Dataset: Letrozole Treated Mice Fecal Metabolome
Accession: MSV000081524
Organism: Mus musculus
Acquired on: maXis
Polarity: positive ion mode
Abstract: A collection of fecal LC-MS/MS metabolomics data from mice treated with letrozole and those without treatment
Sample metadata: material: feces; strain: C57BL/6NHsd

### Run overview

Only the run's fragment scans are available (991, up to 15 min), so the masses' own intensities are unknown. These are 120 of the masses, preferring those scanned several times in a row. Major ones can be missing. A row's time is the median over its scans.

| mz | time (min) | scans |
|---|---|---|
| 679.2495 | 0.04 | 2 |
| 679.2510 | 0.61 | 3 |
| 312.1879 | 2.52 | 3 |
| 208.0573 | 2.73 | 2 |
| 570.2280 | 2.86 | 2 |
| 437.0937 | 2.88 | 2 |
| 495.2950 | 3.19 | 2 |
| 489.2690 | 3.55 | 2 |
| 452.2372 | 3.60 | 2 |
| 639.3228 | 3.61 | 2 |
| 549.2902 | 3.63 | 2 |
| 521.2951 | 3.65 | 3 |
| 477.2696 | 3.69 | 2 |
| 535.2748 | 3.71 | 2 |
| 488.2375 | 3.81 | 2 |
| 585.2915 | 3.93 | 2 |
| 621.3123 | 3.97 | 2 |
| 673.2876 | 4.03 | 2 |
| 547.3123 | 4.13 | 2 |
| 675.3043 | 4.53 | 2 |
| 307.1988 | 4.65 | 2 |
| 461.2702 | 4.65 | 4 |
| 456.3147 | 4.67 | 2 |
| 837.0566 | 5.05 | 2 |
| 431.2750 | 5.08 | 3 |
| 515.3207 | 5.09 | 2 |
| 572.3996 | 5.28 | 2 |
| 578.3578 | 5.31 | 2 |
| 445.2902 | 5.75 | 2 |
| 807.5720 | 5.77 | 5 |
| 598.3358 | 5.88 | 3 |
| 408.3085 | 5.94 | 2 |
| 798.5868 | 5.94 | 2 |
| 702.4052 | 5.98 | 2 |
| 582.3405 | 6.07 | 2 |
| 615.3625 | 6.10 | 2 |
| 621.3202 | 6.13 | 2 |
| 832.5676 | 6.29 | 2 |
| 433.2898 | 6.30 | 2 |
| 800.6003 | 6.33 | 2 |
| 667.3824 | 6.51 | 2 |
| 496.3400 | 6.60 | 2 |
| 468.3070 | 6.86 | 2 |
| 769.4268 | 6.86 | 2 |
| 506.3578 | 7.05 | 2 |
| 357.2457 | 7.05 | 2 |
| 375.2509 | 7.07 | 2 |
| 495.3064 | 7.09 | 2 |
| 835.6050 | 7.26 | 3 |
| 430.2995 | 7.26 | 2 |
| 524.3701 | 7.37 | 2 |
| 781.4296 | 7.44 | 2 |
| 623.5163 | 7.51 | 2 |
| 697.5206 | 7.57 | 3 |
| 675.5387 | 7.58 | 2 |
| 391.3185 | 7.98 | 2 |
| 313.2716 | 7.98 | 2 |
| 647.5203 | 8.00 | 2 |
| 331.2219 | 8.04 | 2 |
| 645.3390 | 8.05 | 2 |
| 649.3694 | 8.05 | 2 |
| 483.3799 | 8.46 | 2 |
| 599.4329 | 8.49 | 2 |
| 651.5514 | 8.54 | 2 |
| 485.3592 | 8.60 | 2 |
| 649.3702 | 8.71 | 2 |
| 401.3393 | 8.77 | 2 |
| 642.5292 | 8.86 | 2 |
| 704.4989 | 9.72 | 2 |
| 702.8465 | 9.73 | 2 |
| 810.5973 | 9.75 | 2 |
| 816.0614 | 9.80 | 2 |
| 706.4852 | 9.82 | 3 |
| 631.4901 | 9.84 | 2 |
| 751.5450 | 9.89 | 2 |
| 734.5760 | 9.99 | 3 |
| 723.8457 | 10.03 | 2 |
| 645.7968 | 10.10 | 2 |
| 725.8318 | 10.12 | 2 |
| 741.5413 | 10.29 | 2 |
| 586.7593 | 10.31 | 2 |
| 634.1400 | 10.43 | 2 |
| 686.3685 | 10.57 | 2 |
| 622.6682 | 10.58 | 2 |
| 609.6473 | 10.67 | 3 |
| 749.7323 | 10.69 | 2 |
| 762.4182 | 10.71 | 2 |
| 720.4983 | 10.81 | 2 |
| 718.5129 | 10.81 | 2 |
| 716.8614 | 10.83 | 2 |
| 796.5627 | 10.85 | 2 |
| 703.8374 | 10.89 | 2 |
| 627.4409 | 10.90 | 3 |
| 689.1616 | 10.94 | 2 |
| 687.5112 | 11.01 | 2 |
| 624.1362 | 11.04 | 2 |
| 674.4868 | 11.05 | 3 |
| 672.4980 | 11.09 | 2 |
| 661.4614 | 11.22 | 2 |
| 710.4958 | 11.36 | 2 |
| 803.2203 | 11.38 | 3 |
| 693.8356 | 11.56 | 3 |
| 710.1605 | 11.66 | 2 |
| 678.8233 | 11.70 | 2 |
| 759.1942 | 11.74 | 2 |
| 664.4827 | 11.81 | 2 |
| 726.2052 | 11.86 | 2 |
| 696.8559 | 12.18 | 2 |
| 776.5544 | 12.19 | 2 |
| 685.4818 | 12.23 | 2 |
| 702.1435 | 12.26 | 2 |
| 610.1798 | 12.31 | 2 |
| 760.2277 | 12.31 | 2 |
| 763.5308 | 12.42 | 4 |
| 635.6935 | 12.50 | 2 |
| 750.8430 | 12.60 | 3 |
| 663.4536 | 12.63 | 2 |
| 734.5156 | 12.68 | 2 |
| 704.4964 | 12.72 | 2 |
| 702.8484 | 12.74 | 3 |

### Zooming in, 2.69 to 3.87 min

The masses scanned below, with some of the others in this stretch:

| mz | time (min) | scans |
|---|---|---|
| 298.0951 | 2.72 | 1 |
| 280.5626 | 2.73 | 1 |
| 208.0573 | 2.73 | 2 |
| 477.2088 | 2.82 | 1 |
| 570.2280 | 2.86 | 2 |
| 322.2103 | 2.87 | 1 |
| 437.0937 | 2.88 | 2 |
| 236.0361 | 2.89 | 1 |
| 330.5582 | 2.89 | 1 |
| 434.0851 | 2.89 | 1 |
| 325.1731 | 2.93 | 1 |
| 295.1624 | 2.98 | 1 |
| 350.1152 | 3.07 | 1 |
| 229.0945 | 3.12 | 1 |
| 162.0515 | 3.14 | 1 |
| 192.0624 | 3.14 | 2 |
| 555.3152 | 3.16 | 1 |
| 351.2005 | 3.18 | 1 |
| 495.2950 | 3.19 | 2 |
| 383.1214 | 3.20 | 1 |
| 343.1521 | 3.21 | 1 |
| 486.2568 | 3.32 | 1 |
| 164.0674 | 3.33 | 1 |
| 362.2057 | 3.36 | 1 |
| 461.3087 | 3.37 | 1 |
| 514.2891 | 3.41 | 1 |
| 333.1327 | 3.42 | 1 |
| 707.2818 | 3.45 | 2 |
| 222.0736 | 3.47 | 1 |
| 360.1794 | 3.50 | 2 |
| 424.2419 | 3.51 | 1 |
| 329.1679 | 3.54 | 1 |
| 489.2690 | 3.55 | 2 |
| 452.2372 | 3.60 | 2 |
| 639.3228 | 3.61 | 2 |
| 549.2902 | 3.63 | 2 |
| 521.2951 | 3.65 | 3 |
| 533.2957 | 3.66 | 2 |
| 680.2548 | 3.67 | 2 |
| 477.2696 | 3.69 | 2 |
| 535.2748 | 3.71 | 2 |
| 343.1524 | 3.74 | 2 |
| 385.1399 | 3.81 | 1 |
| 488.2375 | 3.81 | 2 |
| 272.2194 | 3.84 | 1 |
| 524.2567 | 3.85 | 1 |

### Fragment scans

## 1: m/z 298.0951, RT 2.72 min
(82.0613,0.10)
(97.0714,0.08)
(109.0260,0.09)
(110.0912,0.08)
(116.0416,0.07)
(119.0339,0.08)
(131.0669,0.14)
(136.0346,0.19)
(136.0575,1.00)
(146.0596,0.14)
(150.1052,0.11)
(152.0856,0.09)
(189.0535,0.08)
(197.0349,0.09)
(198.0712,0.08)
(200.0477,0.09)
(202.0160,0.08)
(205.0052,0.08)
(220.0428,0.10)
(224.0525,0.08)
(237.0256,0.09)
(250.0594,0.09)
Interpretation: Unknown.

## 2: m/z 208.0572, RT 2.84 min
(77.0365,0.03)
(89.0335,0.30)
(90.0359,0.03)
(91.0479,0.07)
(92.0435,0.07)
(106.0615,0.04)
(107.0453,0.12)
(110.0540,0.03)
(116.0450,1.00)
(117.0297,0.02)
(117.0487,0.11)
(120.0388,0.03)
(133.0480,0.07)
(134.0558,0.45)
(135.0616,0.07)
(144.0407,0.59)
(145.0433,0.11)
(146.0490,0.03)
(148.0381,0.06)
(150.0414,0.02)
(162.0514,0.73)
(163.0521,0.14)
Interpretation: Composition C8H11NNaO4+; not identified further. This ion alone may not settle the call. (p = 0.91).
Peak formulas, by exact mass:
- 107.0453 = C5H8NaO+
- 116.0450 = C6H7NNa+ (C2H4O4 lost)
- 133.0480 = C5H9O4+ (C3H2NNa lost)
- 134.0558 = C6H9NNaO+ (C2H2O3 lost)
- 144.0407 = C7H7NNaO+ (CH2O2 + H2O lost)
- 148.0381 = C8H6NO2+
- 162.0514 = C7H9NNaO2+ (CH2O2 lost)

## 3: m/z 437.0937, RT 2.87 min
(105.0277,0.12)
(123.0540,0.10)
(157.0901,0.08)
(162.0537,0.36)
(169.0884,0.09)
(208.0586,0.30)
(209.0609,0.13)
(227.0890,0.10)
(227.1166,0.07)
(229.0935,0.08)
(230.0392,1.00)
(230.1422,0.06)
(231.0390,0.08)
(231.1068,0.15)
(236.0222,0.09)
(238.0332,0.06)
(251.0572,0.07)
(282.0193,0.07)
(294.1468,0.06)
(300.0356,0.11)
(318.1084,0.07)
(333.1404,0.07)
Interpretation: Tentative composition C20H18N2NaO8+. A better scan would help confirm this. (p = 0.85).
Peak formulas, by exact mass:
- 105.0277 = C2H5N2O3+
- 123.0540 = C6H7N2O+
- 162.0537 = C9H8NO2+
- 208.0586 = C10H10NO4+
- 227.1166 = C14H15N2O+
- 230.0392 = C10H9NNaO4+
- 238.0332 = C10H8NO6+
- 318.1084 = C18H17NNaO3+

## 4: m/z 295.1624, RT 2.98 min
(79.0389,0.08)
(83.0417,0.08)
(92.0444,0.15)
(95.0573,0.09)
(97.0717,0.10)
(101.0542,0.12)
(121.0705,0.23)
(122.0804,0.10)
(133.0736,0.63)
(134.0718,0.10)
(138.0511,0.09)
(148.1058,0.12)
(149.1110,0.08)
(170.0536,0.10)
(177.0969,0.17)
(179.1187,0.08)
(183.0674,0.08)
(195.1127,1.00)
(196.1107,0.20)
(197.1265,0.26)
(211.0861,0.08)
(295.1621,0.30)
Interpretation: By mass alone: 148.1058 C5H14N3O2+, 122.0804 C4H12NO3+, 79.0389 C2H7O3+.

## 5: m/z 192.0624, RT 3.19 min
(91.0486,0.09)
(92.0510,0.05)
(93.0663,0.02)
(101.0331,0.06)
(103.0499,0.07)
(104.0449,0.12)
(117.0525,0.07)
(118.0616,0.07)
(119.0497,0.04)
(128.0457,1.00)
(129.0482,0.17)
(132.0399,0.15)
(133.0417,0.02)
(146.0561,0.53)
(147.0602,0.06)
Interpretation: Tentative composition C8H11NNaO3+. This ion alone may not settle the call. (p = 0.76).
Peak formulas, by exact mass:
- 104.0449 = C5H7NNa+ (C3H4O3 lost)
- 117.0525 = C5H9O3+ (C3H2NNa lost)
- 118.0616 = C6H9NNa+ (C2H2O3 lost)
- 128.0457 = C7H7NNa+ (CH2O2 + H2O lost)
- 132.0399 = C6H7NNaO+ (C2H4O2 lost)
- 146.0561 = C7H9NNaO+ (CH2O2 lost)

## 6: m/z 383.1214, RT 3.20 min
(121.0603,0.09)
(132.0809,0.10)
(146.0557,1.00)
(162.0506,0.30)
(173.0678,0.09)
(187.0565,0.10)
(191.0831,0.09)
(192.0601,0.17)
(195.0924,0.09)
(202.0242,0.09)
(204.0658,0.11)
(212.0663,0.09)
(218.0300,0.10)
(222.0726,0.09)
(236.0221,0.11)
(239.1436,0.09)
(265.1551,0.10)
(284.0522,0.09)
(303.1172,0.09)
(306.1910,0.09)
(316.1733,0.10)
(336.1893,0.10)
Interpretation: Composition C20H19N2O6+; not identified further. A better scan would help confirm this. (p = 0.91).
Peak formulas, by exact mass:
- 121.0603 = C3H9N2O3+
- 173.0678 = C10H9N2O+
- 191.0831 = C15H11+
- 204.0658 = C14H8N2+•
- 222.0726 = C11H12NO4+
- 284.0522 = C15H10NO5+ (C5H9NO lost)

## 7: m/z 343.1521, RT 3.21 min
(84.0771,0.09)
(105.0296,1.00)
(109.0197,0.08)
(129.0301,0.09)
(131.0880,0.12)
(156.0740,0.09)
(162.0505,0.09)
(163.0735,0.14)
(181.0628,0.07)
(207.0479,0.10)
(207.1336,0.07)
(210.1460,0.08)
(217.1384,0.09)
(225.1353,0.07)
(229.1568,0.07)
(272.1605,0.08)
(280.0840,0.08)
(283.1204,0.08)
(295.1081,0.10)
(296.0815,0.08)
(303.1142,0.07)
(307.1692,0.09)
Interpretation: Composition C20H23O5+; not identified further. A better scan would help confirm this. Some main peaks are unassigned, so the spectrum may be mixed.

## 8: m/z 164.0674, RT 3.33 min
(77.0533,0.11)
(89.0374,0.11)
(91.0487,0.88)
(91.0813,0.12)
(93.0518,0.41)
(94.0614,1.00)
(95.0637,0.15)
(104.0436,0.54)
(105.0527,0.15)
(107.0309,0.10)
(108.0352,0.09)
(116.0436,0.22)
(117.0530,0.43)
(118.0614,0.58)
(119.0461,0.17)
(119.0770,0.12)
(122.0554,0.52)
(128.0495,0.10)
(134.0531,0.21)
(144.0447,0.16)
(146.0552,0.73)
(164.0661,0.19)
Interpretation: Precursor loses H2O to 146.0552, C2H2O to 122.0554, CH3NO to 119.0461, CH2O2 to 118.0614. By mass alone: 117.0530 C5H9O3+, 105.0527 C4H9O3+.

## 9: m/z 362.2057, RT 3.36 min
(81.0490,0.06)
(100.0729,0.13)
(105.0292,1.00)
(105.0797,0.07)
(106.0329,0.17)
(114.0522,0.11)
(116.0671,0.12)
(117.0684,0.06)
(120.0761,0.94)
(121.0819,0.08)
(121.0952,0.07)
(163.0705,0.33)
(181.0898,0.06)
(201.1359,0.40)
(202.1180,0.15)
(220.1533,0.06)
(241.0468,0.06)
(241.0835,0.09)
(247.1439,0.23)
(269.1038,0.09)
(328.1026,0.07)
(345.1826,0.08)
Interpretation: C19H28N3O4+; most likely C19H27N3O4 as [M+H]+. No structure assigned. A better scan would help confirm this. (p = 0.72).
Peak formulas, by exact mass:
- 105.0292 = C2H5N2O3+
- 117.0684 = C9H9+
- 120.0761 = C3H10N3O2+
- 121.0952 = C4H13N2O2+
- 163.0705 = C5H11N2O4+
- 201.1359 = C13H17N2+
- 220.1533 = C10H22NO4+

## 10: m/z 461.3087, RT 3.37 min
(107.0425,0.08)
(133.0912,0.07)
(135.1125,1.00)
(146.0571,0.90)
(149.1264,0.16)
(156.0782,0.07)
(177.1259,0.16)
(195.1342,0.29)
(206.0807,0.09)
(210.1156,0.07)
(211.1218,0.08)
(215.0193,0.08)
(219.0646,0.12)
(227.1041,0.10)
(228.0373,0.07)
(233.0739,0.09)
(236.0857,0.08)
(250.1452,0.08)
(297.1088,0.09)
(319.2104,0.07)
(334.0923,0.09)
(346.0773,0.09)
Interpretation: Tentative composition C24H45O8+. A better scan would help confirm this. Some main peaks are unassigned, so the spectrum may be mixed.

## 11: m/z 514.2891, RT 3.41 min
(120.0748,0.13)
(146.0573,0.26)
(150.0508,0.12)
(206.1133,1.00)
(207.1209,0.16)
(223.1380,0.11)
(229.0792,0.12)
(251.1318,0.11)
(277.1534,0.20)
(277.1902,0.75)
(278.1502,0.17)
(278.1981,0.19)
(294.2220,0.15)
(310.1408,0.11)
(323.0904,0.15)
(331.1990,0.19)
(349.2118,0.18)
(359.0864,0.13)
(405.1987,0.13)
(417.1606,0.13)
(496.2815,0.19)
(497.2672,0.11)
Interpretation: Ranked ion formulas (unconfirmed): C28H40N3O6+ 0.37.

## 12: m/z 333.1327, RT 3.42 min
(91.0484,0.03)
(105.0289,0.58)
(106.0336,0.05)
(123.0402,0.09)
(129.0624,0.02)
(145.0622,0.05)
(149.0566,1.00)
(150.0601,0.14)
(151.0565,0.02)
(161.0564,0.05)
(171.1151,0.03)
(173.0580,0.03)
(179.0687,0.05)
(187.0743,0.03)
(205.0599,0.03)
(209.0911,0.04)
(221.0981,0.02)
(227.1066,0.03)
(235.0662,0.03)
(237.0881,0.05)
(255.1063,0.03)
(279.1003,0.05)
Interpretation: Tentative composition C18H21O6+. This ion alone may not settle the call. Some main peaks are unassigned, so the spectrum may be mixed.

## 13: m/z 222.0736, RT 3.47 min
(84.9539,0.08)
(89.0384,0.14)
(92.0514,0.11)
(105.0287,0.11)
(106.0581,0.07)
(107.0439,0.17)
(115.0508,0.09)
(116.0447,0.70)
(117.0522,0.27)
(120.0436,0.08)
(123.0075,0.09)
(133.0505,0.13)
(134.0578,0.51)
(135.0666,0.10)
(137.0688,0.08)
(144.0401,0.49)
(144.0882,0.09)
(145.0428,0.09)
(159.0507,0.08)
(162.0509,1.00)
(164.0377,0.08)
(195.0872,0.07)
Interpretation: Tentative composition C9H13NNaO4+. A better scan would help confirm this. (p = 0.65).
Peak formulas, by exact mass:
- 89.0384 = C7H5+
- 116.0447 = C6H7NNa+
- 120.0436 = C7H6NO+
- 133.0505 = C8H7NO+•
- 134.0578 = C8H8NO+
- 144.0401 = C7H7NNaO+ (C2H6O3 lost)
- 162.0509 = C7H9NNaO2+ (C2H4O2 lost)

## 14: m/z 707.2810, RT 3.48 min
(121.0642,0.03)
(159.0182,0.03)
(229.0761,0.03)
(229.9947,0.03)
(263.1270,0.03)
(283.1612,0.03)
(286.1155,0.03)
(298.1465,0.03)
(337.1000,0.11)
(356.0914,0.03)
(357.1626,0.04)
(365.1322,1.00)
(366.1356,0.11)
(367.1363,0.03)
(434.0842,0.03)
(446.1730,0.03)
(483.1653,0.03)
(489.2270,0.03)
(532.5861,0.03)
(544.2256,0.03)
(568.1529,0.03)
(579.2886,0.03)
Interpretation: C40H44NaO10+; most likely C20H25NO5 as [2M+Na]+. No structure assigned. This ion alone may not settle the call. (p = 0.76).
Peak formulas, by exact mass:
- 337.1000 = C18H18NaO5+

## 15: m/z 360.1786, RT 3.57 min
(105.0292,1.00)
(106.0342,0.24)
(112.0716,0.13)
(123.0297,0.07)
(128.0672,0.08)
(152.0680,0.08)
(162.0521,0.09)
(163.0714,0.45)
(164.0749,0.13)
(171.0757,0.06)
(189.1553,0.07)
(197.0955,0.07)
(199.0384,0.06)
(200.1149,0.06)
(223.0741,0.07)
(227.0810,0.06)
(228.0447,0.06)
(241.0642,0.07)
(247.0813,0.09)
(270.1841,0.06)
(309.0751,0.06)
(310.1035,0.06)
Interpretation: Tentative composition C20H26NO5+. A better scan would help confirm this. Some main peaks are unassigned, so the spectrum may be mixed.

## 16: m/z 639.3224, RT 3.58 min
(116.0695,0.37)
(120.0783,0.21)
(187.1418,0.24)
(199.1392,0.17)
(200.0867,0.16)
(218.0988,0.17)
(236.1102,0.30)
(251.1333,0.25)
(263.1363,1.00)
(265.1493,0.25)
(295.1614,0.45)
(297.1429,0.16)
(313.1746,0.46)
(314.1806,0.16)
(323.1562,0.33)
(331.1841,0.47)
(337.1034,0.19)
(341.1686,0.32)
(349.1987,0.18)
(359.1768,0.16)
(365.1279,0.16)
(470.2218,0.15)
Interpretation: C30H47N4O11+; most likely C30H46N4O11 as [M+H]+. No structure assigned. (p = 0.76).
Candidates for C30H46N4O11 [M+H]+, with the chance of each:
- 0.09 CC(C)CC(NC(=O)C(NCC(=O)C(O)C(O)C(O)CO)C(C)O)C(=O)NC(Cc1ccccc1)C(=O)N1CCCC1C(=O)O (in silico)
- 0.09 CCC(C)C(NC(=O)C(NCC(=O)C(O)C(O)C(O)CO)C(C)O)C(=O)NC(Cc1ccccc1)C(=O)N1CCCC1C(=O)O (in silico)
- 0.82 something else
Peak formulas, by exact mass:
- 116.0695 = C5H10NO2+
- 187.1418 = C9H19N2O2+
- 200.0867 = C4H14N3O6+
- 236.1102 = C9H18NO6+
- 251.1333 = C8H19N4O5+
- 263.1363 = C14H19N2O3+
- 295.1614 = C15H23N2O4+
- 297.1429 = C14H21N2O5+
- 323.1562 = C16H23N2O5+
- 331.1841 = C15H27N2O6+
- 359.1768 = C16H27N2O7+

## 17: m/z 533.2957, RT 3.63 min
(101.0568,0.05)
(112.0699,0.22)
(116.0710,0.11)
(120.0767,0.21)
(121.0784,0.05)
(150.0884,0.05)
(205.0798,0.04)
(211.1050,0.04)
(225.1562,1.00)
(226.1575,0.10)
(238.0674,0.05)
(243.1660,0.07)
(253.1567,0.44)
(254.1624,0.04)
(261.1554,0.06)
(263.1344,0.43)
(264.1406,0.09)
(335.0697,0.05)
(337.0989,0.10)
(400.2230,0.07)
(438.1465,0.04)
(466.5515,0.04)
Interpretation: C27H41N4O7+; most likely C27H40N4O7 as [M+H]+. No structure assigned. A better scan would help confirm this. (p = 0.86).
Peak formulas, by exact mass:
- 205.0798 = C7H13N2O5+
- 211.1050 = C10H15N2O3+
- 225.1562 = C12H21N2O2+
- 238.0674 = C11H12NO5+
- 243.1660 = C12H23N2O3+
- 253.1567 = C18H21O+
- 261.1554 = C15H21N2O2+
- 263.1344 = C14H19N2O3+
- 337.0989 = C15H17N2O7+

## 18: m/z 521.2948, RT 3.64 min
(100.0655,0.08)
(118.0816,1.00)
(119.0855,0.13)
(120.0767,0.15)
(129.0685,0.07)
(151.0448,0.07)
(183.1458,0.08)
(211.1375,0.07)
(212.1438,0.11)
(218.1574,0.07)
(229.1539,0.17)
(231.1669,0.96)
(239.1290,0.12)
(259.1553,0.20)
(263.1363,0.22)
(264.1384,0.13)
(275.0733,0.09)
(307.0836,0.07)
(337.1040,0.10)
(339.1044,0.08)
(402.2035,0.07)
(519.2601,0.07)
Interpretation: C26H41N4O7+; most likely C26H40N4O7 as [M+H]+. No structure assigned. A better scan would help confirm this. (p = 0.92).
Peak formulas, by exact mass:
- 129.0685 = C10H9+
- 211.1375 = C6H19N4O4+
- 229.1539 = C14H19N3+•
- 231.1669 = C11H23N2O3+
- 239.1290 = C16H17NO+•
- 259.1553 = C16H21NO2+•
- 263.1363 = C14H19N2O3+
- 275.0733 = C12H11N4O4+

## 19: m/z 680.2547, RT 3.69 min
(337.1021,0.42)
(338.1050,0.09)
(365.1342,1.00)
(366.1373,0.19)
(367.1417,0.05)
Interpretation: Ranked ion formulas (unconfirmed): C32H42NO15+ 0.26.

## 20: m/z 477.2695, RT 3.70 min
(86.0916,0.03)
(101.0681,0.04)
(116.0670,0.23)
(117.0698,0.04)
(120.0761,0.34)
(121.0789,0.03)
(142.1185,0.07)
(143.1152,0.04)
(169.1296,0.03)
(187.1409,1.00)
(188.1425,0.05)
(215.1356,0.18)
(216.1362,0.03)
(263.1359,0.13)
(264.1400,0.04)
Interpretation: Tentative composition C24H37N4O6+. A better scan would help confirm this. (p = 0.79).
Peak formulas, by exact mass:
- 120.0761 = C3H10N3O2+
- 187.1409 = C9H19N2O2+
- 215.1356 = C10H19N2O3+
- 263.1359 = C14H19N2O3+

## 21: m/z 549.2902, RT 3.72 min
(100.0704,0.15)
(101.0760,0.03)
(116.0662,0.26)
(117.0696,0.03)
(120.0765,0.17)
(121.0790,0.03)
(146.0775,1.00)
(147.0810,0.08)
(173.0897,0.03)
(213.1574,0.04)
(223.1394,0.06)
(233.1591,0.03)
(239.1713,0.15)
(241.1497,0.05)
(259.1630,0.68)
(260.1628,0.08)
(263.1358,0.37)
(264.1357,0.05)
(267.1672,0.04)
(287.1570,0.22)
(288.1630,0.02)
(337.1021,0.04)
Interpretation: Tentative composition C27H41N4O8+. (p = 0.63).
Peak formulas, by exact mass:
- 213.1574 = C11H21N2O2+
- 239.1713 = C13H23N2O2+
- 259.1630 = C12H23N2O4+
- 260.1628 = C16H22NO2+
- 263.1358 = C14H19N2O3+
- 264.1357 = C18H18NO+
- 287.1570 = C13H23N2O5+

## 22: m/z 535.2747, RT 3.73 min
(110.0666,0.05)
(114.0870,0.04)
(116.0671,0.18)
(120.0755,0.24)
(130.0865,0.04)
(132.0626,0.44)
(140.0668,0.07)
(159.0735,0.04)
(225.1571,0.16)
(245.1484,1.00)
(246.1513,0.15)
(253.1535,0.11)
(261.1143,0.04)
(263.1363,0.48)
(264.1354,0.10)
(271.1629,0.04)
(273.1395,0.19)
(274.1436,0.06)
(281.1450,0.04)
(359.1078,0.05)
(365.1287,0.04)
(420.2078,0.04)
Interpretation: C26H39N4O8+; most likely C26H38N4O8 as [M+H]+. No structure assigned. (p = 0.89).
Peak formulas, by exact mass:
- 120.0755 = C3H10N3O2+
- 225.1571 = C12H21N2O2+
- 245.1484 = C11H21N2O4+
- 253.1535 = C13H21N2O3+
- 263.1363 = C14H19N2O3+
- 264.1354 = C18H18NO+
- 281.1450 = C14H21N2O4+
- 359.1078 = C19H19O7+

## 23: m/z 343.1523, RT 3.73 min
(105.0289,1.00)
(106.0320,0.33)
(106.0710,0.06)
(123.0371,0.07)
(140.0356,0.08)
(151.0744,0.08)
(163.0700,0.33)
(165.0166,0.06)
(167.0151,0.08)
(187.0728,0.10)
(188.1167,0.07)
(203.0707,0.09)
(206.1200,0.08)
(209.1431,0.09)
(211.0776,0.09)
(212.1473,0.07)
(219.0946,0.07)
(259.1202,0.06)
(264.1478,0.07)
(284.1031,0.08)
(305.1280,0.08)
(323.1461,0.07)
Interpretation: Tentative composition C20H23O5+. Some main peaks are unassigned, so the spectrum may be mixed.

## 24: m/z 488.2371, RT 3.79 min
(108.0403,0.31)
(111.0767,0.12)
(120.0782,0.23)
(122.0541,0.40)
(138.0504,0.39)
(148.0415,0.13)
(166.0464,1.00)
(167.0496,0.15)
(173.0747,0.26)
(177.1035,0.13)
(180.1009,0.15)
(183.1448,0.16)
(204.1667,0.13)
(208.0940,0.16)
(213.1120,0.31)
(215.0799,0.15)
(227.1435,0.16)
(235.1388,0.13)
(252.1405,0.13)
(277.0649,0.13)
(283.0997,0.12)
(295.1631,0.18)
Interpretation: Unknown.

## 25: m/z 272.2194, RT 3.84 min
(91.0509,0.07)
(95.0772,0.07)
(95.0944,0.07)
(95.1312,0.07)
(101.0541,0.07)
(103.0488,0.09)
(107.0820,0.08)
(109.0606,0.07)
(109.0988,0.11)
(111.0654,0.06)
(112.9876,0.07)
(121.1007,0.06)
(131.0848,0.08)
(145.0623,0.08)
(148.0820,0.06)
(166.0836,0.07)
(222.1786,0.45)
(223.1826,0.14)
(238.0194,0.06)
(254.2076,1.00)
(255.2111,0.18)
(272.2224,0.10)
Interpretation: Precursor loses H2O to 254.2076.

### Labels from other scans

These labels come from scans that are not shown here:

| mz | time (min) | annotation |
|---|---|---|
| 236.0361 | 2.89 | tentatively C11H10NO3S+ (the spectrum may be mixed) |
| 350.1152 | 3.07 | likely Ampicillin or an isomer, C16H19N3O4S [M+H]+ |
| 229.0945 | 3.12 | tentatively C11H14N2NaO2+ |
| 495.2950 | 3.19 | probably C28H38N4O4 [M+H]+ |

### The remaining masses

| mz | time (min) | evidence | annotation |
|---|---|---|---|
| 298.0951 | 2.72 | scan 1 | no label |
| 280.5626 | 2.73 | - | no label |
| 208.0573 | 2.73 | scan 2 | probably C8H11NNaO4+ |
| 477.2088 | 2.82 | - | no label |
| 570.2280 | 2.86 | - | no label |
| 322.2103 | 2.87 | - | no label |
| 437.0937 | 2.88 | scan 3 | tentatively C20H18N2NaO8+ |
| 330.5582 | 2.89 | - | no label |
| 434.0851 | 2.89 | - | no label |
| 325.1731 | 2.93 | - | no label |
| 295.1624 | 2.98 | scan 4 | no label |
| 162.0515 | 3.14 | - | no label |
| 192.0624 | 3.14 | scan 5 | tentatively C8H11NNaO3+ |
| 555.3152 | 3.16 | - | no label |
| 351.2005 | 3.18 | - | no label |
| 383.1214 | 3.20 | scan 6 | probably C20H19N2O6+ |
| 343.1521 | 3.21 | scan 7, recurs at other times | probably C20H23O5+ (the spectrum may be mixed) (perhaps background, or a peak's tail) |
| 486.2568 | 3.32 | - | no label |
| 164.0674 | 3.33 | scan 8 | no label |
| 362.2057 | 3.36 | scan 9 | probably C19H27N3O4 [M+H]+ |
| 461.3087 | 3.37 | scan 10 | tentatively C24H45O8+ (the spectrum may be mixed) |
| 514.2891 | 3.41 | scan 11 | no label |
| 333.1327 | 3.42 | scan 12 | tentatively C18H21O6+ (the spectrum may be mixed) |
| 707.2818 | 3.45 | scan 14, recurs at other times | probably C20H25NO5 [2M+Na]+ (perhaps background, or a peak's tail) |
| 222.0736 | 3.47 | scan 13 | tentatively C9H13NNaO4+ |
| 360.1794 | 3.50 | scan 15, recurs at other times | tentatively C20H26NO5+ (the spectrum may be mixed) (perhaps background, or a peak's tail) |
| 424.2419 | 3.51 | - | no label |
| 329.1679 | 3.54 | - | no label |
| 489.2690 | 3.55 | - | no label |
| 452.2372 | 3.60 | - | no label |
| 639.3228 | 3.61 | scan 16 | probably C30H46N4O11 [M+H]+ |
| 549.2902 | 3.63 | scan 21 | tentatively C27H41N4O8+ |
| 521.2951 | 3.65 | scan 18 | probably C26H40N4O7 [M+H]+ |
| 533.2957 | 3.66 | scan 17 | probably C27H40N4O7 [M+H]+ |
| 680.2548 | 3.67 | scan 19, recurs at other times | no label (perhaps background, or a peak's tail) |
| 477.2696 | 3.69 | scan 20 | tentatively C24H37N4O6+ |
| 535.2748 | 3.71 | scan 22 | probably C26H38N4O8 [M+H]+ |
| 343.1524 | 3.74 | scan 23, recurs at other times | tentatively C20H23O5+ (the spectrum may be mixed) (perhaps background, or a peak's tail) |
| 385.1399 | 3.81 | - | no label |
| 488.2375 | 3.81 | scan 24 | no label |
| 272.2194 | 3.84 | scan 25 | no label |
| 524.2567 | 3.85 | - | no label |